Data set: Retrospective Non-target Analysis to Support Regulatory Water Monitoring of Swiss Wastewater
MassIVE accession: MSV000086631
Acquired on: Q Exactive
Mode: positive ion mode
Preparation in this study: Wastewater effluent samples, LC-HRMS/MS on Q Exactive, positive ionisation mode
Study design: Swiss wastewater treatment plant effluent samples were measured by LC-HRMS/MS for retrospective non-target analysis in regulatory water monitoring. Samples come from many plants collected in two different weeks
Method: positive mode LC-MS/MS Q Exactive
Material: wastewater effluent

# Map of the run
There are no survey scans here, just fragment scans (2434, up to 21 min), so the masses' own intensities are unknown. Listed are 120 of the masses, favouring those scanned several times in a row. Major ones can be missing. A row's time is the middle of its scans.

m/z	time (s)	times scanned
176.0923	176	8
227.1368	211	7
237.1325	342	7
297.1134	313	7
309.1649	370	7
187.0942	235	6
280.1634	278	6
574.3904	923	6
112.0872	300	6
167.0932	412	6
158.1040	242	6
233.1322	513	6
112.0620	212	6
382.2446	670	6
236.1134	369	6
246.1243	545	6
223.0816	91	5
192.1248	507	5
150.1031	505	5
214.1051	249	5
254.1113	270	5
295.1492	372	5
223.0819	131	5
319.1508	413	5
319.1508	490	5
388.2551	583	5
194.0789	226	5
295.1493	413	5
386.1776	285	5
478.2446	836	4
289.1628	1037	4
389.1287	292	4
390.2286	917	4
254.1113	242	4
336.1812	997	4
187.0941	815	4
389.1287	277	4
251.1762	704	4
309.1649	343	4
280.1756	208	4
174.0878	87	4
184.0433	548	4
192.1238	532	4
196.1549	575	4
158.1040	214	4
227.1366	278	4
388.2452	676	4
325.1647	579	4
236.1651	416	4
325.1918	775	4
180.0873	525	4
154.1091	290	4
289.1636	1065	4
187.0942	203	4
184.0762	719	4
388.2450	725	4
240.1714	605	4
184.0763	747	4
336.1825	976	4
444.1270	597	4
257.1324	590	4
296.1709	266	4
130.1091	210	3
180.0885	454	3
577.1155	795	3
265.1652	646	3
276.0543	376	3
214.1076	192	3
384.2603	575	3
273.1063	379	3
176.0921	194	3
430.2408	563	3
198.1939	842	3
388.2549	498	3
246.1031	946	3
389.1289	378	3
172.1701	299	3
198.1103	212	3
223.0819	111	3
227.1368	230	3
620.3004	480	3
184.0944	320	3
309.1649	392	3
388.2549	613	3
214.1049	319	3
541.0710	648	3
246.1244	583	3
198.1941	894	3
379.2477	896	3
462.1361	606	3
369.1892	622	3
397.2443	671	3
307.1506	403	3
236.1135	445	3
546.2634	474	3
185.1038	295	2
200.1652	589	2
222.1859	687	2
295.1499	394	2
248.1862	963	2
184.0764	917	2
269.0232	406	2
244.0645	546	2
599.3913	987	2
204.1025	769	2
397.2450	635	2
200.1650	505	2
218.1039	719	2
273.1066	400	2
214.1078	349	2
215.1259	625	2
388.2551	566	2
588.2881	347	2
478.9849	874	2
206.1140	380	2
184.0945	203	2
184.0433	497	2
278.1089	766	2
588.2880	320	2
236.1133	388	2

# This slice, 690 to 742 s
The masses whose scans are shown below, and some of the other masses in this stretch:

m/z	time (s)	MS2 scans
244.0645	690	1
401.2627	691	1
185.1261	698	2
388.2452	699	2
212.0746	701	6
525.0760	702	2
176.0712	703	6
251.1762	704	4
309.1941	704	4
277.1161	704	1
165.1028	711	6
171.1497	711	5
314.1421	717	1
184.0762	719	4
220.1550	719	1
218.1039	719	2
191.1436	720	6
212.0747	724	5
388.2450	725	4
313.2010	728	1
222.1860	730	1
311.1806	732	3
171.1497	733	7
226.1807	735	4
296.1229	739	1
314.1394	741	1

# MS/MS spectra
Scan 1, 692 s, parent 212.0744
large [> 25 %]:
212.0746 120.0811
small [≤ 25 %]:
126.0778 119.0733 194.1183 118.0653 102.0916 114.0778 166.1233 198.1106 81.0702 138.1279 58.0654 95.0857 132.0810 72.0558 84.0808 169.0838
Tentatively 4-phenyl-1,4-thiazinane 1,1-dioxide, O=S1(=O)CCN(c2ccccc2)CC1 (C10H13NO2S, [M+H]+). A better scan would help confirm this.
Chance of each structure for C10H13NO2S [M+H]+:
- 4-phenyl-1,4-thiazinane 1,1-dioxide, O=S1(=O)CCN(c2ccccc2)CC1 (51%)
- none of these (49%)
Peak formulas, by exact mass:
- 58.0654: C3H8N+
- 81.0702: C6H9+
- 84.0808: C5H10N+
- 95.0857: C7H11+
- 118.0653: C8H8N+ loss of C2H6O2S
- 119.0733: C8H9N+•
- 120.0811: C8H10N+ loss of C2H4O2S
- 132.0810: C9H10N+ loss of CH4O2S
- 212.0746: C10H14NO2S+ (precursor)

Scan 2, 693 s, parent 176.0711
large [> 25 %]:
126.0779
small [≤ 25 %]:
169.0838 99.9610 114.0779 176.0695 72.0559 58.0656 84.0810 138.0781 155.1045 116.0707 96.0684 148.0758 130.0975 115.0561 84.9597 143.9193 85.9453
Tentative composition C10H10NO2+. The call may need more than this one scan. Much of the strong signal is not assigned to this ion.

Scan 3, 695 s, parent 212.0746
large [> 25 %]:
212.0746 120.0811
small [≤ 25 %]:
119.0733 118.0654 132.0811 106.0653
Tentatively 4-phenyl-1,4-thiazinane 1,1-dioxide, O=S1(=O)CCN(c2ccccc2)CC1 (C10H13NO2S, [M+H]+).
Chance of each structure for C10H13NO2S [M+H]+:
- 4-phenyl-1,4-thiazinane 1,1-dioxide, O=S1(=O)CCN(c2ccccc2)CC1 (57%)
- none of these (43%)
Peak formulas, by exact mass:
- 118.0654: C8H8N+ loss of C2H6O2S
- 119.0733: C8H9N+•
- 120.0811: C8H10N+ loss of C2H4O2S
- 132.0811: C9H10N+ loss of CH4O2S
- 212.0746: C10H14NO2S+ (precursor)

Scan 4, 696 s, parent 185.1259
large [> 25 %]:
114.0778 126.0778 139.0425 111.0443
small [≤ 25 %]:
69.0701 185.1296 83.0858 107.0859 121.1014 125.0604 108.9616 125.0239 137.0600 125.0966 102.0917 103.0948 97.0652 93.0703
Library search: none. No formula scored well. Fragments with one fitting formula: 102.0917 C5H12NO+.

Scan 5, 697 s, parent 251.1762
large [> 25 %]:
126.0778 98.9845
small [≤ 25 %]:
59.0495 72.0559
The ion is C14H23N2O2+. A better scan would help confirm this.

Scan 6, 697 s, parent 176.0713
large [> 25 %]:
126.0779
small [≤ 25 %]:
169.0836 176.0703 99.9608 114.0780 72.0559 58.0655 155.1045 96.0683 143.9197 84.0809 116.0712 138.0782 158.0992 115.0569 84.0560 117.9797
Tentative composition C10H10NO2+. The call may need more than this one scan. Much of the strong signal is not assigned to this ion.

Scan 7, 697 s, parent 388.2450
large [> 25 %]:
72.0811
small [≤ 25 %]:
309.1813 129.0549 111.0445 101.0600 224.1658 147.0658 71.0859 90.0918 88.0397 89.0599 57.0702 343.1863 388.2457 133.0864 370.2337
Level 4: C18H33N3O6 | [M+H]+.
Peak formulas, by exact mass:
- 57.0702: C4H9+
- 71.0859: C5H11+
- 72.0811: C4H10N+
- 88.0397: C3H6NO2+
- 89.0599: C4H9O2+
- 90.0918: C4H12NO+
- 101.0600: C5H9O2+
- 111.0445: C6H7O2+
- 129.0549: C6H9O3+
- 147.0658: C6H11O4+
- 224.1658: C13H22NO2+
- 309.1813: C16H25N2O4+
- 388.2457: C18H34N3O6+ (precursor)

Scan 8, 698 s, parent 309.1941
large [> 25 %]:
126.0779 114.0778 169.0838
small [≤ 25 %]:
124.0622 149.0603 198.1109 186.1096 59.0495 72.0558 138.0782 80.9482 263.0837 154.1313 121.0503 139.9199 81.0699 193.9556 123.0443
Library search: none. No formula scored well. Fragments with one fitting formula: 81.0699 C6H9+, 72.0558 C2H6N3+, 59.0495 C3H7O+.

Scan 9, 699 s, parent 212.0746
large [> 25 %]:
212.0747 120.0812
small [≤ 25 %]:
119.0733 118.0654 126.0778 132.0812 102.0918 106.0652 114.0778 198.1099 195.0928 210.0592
Tentatively 4-phenyl-1,4-thiazinane 1,1-dioxide, O=S1(=O)CCN(c2ccccc2)CC1 (C10H13NO2S, [M+H]+).
Chance of each structure for C10H13NO2S [M+H]+:
- 4-phenyl-1,4-thiazinane 1,1-dioxide, O=S1(=O)CCN(c2ccccc2)CC1 (57%)
- none of these (43%)
Peak formulas, by exact mass:
- 118.0654: C8H8N+ loss of C2H6O2S
- 119.0733: C8H9N+•
- 120.0812: C8H10N+ loss of C2H4O2S
- 132.0812: C9H10N+ loss of CH4O2S
- 212.0747: C10H14NO2S+ (precursor)

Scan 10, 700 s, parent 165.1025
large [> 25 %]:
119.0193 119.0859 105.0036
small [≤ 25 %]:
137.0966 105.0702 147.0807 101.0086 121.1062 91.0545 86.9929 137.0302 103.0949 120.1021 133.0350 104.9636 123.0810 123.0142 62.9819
Tentative composition C9H13N2O+. The call may need more than this one scan.

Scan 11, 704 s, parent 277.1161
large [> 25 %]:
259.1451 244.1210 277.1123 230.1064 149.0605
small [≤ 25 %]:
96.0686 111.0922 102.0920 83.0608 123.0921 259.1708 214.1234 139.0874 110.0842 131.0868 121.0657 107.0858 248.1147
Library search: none. No formula scored well. Fragments with one fitting formula: 139.0874 C7H11N2O+, 123.0921 C7H11N2+, 111.0922 C6H11N2+, 107.0858 C8H11+, 102.0920 C5H12NO+, 83.0608 C4H7N2+.

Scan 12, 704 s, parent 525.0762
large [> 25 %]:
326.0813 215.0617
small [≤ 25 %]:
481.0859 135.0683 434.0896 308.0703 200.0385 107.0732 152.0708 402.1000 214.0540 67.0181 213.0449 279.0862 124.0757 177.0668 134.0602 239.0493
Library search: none. No formula scored well. Losses from the precursor: CO2 to 481.0859. Fragments with one fitting formula: 152.0708 C8H10NO2+, 67.0181 C4H3O+.

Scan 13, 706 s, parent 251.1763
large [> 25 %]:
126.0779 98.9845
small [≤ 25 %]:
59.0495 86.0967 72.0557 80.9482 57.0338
The ion is C14H23N2O2+. A better scan would help confirm this.

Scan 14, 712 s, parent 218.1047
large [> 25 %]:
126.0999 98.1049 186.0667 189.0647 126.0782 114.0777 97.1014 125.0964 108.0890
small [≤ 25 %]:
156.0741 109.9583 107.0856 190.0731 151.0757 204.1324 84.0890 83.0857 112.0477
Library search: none. No formula scored well. Losses from the precursor: C2H4 to 190.0731. Fragments with one fitting formula: 125.0964 C8H13O+, 107.0856 C8H11+, 97.1014 C7H13+, 83.0857 C6H11+.

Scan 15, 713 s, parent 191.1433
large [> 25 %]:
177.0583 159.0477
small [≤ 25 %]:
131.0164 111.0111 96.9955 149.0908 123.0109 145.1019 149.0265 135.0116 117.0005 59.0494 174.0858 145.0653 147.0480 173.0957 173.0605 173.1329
Tentative composition C13H19O+. Much of the strong signal is not assigned to this ion.

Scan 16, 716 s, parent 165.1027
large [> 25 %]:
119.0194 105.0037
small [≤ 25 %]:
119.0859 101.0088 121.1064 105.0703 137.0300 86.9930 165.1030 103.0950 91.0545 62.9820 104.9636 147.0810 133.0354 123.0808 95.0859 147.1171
Tentative composition C9H13N2O+. The call may need more than this one scan.

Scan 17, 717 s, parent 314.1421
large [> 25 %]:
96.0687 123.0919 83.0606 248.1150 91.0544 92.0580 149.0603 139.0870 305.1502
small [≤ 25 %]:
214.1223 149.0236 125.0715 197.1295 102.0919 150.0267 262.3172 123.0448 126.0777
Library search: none. No formula scored well. Fragments with one fitting formula: 125.0715 C6H9N2O+, 123.0919 C7H11N2+, 123.0448 C7H7O2+, 102.0919 C5H12NO+, 91.0544 C7H7+, 83.0606 C4H7N2+.

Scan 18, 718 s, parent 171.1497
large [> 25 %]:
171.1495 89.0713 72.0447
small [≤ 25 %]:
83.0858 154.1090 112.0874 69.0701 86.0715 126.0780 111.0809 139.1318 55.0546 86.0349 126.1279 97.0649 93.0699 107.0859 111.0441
Tentatively 3-Cyclohexyl-1,1-dimethylurea, CN(C)C(=O)NC1CCCCC1 (C9H18N2O, [M+H]+).
Chance of each structure for C9H18N2O [M+H]+:
- 3-Cyclohexyl-1,1-dimethylurea, CN(C)C(=O)NC1CCCCC1 (62%)
- none of these (38%)
Peak formulas, by exact mass:
- 55.0546: C4H7+
- 69.0701: C5H9+
- 72.0447: C3H6NO+ loss of C6H13N
- 83.0858: C6H11+ loss of C3H8N2O
- 89.0713: C3H9N2O+ loss of C6H10
- 93.0699: C7H9+
- 97.0649: C6H9O+ loss of C3H10N2
- 111.0809: C7H11O+ loss of C2H8N2
- 126.1279: C8H16N+ loss of CH3NO
- 171.1495: C9H19N2O+ (precursor)

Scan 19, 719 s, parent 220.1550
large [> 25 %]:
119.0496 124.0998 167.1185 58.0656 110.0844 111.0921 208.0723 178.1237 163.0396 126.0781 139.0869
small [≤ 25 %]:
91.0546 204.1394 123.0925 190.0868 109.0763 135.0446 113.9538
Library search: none. No formula scored well. Fragments with one fitting formula: 123.0925 C7H11N2+, 111.0921 C6H11N2+, 109.0763 C6H9N2+, 58.0656 C3H8N+.

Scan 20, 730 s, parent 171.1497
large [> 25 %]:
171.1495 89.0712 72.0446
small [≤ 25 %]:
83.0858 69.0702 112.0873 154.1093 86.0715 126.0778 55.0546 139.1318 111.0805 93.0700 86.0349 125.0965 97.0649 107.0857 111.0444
Tentatively 3-Cyclohexyl-1,1-dimethylurea, CN(C)C(=O)NC1CCCCC1 (C9H18N2O, [M+H]+).
Chance of each structure for C9H18N2O [M+H]+:
- 3-Cyclohexyl-1,1-dimethylurea, CN(C)C(=O)NC1CCCCC1 (59%)
- none of these (41%)
Peak formulas, by exact mass:
- 55.0546: C4H7+
- 69.0702: C5H9+
- 72.0446: C3H6NO+ loss of C6H13N
- 83.0858: C6H11+ loss of C3H8N2O
- 89.0712: C3H9N2O+ loss of C6H10
- 111.0805: C7H11O+ loss of C2H8N2
- 171.1495: C9H19N2O+ (precursor)

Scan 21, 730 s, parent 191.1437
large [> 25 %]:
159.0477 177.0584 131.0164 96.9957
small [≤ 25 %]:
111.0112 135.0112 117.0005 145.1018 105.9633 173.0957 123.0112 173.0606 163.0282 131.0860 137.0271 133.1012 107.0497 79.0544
Tentative composition C13H19O+. Much of the strong signal is not assigned to this ion.

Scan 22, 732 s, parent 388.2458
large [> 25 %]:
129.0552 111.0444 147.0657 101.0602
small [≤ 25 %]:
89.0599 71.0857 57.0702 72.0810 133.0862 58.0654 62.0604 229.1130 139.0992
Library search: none. Ranked ion formulas (unconfirmed): C18H34N3O6+, score 0.17. Fragments with one fitting formula: 147.0657 C6H11O4+, 133.0862 C6H13O3+, 129.0552 C6H9O3+, 111.0444 C6H7O2+, 101.0602 C5H9O2+, 89.0599 C4H9O2+, 72.0810 C4H10N+, 71.0857 C5H11+, 62.0604 C2H8NO+, 58.0654 C3H8N+, 57.0702 C4H9+.

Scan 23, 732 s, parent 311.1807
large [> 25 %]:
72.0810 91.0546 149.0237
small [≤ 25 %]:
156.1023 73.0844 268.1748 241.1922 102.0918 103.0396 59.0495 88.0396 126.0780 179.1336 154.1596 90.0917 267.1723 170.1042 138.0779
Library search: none. No formula scored well. Losses from the precursor: HNCO to 268.1748. Fragments with one fitting formula: 156.1023 C8H14NO2+, 154.1596 C10H20N+, 103.0396 C4H7O3+, 102.0918 C5H12NO+, 91.0546 C7H7+, 88.0396 C3H6NO2+, 72.0810 C4H10N+, 59.0495 C3H7O+.

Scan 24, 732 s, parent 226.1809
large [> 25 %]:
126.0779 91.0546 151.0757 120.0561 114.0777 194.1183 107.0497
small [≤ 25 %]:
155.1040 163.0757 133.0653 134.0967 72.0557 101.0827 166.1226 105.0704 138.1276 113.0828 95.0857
The ion is C13H24NO2+. A better scan would help confirm this. Much of the strong signal is not assigned to this ion.

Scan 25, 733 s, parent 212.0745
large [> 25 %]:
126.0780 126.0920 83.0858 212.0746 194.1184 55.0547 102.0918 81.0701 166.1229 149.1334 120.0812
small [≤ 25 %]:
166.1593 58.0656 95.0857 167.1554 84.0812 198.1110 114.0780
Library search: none. No formula scored well. Fragments with one fitting formula: 120.0812 C8H10N+, 95.0857 C7H11+, 84.0812 C5H10N+, 83.0858 C6H11+, 81.0701 C6H9+, 58.0656 C3H8N+, 55.0547 C4H7+.

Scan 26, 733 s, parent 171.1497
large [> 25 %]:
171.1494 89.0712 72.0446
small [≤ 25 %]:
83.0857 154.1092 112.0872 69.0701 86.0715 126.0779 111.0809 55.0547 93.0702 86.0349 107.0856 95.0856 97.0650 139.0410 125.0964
Tentatively 3-Cyclohexyl-1,1-dimethylurea, CN(C)C(=O)NC1CCCCC1 (C9H18N2O, [M+H]+).
Chance of each structure for C9H18N2O [M+H]+:
- 3-Cyclohexyl-1,1-dimethylurea, CN(C)C(=O)NC1CCCCC1 (62%)
- none of these (38%)
Peak formulas, by exact mass:
- 55.0547: C4H7+
- 69.0701: C5H9+
- 72.0446: C3H6NO+ loss of C6H13N
- 83.0857: C6H11+ loss of C3H8N2O
- 89.0712: C3H9N2O+ loss of C6H10
- 93.0702: C7H9+
- 107.0856: C8H11+
- 111.0809: C7H11O+ loss of C2H8N2
- 171.1494: C9H19N2O+ (precursor)

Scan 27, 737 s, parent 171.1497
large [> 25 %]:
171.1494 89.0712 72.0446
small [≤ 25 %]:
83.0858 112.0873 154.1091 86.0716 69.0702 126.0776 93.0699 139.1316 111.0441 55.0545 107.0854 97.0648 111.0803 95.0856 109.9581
Tentatively 3-Cyclohexyl-1,1-dimethylurea, CN(C)C(=O)NC1CCCCC1 (C9H18N2O, [M+H]+).
Chance of each structure for C9H18N2O [M+H]+:
- 3-Cyclohexyl-1,1-dimethylurea, CN(C)C(=O)NC1CCCCC1 (61%)
- none of these (39%)
Peak formulas, by exact mass:
- 55.0545: C4H7+
- 69.0702: C5H9+
- 72.0446: C3H6NO+ loss of C6H13N
- 83.0858: C6H11+ loss of C3H8N2O
- 89.0712: C3H9N2O+ loss of C6H10
- 93.0699: C7H9+
- 95.0856: C7H11+ loss of C2H8N2O
- 97.0648: C6H9O+ loss of C3H10N2
- 107.0854: C8H11+
- 111.0803: C7H11O+ loss of C2H8N2
- 171.1494: C9H19N2O+ (precursor)

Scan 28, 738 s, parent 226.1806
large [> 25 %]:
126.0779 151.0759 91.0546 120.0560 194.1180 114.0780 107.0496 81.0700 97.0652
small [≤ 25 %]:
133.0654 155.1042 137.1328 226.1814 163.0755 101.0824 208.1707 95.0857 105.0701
The ion is C13H24NO2+. A better scan would help confirm this.

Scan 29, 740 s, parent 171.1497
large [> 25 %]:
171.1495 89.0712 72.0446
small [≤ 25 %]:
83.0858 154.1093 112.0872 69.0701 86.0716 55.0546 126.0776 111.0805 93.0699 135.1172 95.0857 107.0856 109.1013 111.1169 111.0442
Tentatively 3-Cyclohexyl-1,1-dimethylurea, CN(C)C(=O)NC1CCCCC1 (C9H18N2O, [M+H]+).
Chance of each structure for C9H18N2O [M+H]+:
- 3-Cyclohexyl-1,1-dimethylurea, CN(C)C(=O)NC1CCCCC1 (61%)
- none of these (39%)
Peak formulas, by exact mass:
- 55.0546: C4H7+
- 69.0701: C5H9+
- 72.0446: C3H6NO+ loss of C6H13N
- 83.0858: C6H11+ loss of C3H8N2O
- 89.0712: C3H9N2O+ loss of C6H10
- 93.0699: C7H9+
- 111.0805: C7H11O+ loss of C2H8N2
- 171.1495: C9H19N2O+ (precursor)

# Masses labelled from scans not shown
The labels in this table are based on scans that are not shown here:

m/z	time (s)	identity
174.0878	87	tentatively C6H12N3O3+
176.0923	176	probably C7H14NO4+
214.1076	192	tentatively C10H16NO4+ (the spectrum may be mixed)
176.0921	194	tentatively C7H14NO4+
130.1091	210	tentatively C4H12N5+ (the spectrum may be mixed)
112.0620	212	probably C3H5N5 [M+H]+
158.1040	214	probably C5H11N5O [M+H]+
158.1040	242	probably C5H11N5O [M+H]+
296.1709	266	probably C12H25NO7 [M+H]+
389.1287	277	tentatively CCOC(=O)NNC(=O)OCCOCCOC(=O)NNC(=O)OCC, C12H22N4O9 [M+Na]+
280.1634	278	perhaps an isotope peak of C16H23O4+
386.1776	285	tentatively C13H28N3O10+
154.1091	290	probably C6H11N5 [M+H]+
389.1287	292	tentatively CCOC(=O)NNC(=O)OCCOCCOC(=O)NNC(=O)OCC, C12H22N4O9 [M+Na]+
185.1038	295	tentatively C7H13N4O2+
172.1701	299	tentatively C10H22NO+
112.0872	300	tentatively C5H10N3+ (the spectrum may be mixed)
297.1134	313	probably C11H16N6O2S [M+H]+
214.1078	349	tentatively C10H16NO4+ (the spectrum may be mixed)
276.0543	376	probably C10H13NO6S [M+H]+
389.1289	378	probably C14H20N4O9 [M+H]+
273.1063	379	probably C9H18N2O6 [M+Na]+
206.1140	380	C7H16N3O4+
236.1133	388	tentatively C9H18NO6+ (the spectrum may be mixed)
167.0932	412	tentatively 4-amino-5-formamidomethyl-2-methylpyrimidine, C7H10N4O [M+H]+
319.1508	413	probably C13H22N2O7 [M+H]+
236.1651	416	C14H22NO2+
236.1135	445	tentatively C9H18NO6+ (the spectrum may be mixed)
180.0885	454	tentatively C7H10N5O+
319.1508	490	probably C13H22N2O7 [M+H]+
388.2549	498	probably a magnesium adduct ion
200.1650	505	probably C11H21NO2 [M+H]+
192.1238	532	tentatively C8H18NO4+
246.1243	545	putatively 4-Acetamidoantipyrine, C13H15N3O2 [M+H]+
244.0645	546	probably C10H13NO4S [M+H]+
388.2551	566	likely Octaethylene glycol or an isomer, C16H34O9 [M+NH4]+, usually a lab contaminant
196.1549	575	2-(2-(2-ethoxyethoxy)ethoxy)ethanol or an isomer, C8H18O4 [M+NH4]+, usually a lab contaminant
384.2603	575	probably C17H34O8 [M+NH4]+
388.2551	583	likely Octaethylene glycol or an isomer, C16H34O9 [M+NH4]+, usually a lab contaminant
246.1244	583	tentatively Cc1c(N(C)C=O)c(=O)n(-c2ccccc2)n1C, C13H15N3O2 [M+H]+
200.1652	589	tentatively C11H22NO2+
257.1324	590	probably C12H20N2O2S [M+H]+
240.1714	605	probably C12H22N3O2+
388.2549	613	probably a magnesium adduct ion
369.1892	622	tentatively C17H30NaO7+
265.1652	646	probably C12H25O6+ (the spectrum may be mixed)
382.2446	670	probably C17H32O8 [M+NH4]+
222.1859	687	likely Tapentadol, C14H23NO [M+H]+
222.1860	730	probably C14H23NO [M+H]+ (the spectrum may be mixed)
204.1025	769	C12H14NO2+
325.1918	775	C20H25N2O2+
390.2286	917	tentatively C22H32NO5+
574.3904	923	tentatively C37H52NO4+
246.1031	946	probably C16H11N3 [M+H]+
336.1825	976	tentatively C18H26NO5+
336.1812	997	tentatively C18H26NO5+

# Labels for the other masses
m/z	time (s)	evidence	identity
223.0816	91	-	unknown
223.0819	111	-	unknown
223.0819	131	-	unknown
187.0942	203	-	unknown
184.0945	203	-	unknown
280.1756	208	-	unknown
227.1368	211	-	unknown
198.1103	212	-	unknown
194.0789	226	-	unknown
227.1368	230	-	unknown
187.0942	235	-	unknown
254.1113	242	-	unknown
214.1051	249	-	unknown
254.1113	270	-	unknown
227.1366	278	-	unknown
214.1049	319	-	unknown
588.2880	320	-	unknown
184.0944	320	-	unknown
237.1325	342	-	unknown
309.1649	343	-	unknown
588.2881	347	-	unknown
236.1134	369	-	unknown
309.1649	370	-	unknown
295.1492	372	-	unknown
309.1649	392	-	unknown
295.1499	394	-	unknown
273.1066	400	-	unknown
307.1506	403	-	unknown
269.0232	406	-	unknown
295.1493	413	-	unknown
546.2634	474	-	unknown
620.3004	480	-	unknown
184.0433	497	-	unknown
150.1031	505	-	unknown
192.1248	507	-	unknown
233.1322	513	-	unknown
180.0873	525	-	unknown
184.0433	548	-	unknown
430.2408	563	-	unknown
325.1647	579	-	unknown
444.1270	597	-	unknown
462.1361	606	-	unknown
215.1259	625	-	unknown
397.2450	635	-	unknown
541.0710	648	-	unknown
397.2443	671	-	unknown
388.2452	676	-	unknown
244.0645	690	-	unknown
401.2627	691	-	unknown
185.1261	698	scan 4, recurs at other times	unknown (perhaps background, or a peak's tail)
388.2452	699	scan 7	probably C18H33N3O6 [M+H]+
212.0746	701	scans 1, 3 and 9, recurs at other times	tentatively 4-phenyl-1,4-thiazinane 1,1-dioxide, C10H13NO2S [M+H]+ (perhaps background, or a peak's tail)
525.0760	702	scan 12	unknown
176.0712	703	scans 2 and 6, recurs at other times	tentatively C10H10NO2+ (the spectrum may be mixed) (perhaps background, or a peak's tail)
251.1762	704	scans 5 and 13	probably C14H23N2O2+
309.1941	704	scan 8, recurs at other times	unknown (perhaps background, or a peak's tail)
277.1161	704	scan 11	unknown
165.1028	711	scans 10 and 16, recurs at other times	tentatively C9H13N2O+ (perhaps background, or a peak's tail)
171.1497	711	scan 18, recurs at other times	tentatively 3-Cyclohexyl-1,1-dimethylurea, C9H18N2O [M+H]+ (perhaps background, or a peak's tail)
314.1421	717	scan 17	unknown
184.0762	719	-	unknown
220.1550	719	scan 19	unknown
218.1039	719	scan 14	unknown
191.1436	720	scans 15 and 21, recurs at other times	tentatively C13H19O+ (the spectrum may be mixed) (perhaps background, or a peak's tail)
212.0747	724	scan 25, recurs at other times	unknown (perhaps background, or a peak's tail)
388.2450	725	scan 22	unknown
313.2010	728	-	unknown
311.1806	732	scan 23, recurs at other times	unknown (perhaps background, or a peak's tail)
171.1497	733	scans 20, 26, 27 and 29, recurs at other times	tentatively 3-Cyclohexyl-1,1-dimethylurea, C9H18N2O [M+H]+ (perhaps background, or a peak's tail)
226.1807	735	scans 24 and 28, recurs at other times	probably C13H24NO2+ (the spectrum may be mixed) (perhaps background, or a peak's tail)
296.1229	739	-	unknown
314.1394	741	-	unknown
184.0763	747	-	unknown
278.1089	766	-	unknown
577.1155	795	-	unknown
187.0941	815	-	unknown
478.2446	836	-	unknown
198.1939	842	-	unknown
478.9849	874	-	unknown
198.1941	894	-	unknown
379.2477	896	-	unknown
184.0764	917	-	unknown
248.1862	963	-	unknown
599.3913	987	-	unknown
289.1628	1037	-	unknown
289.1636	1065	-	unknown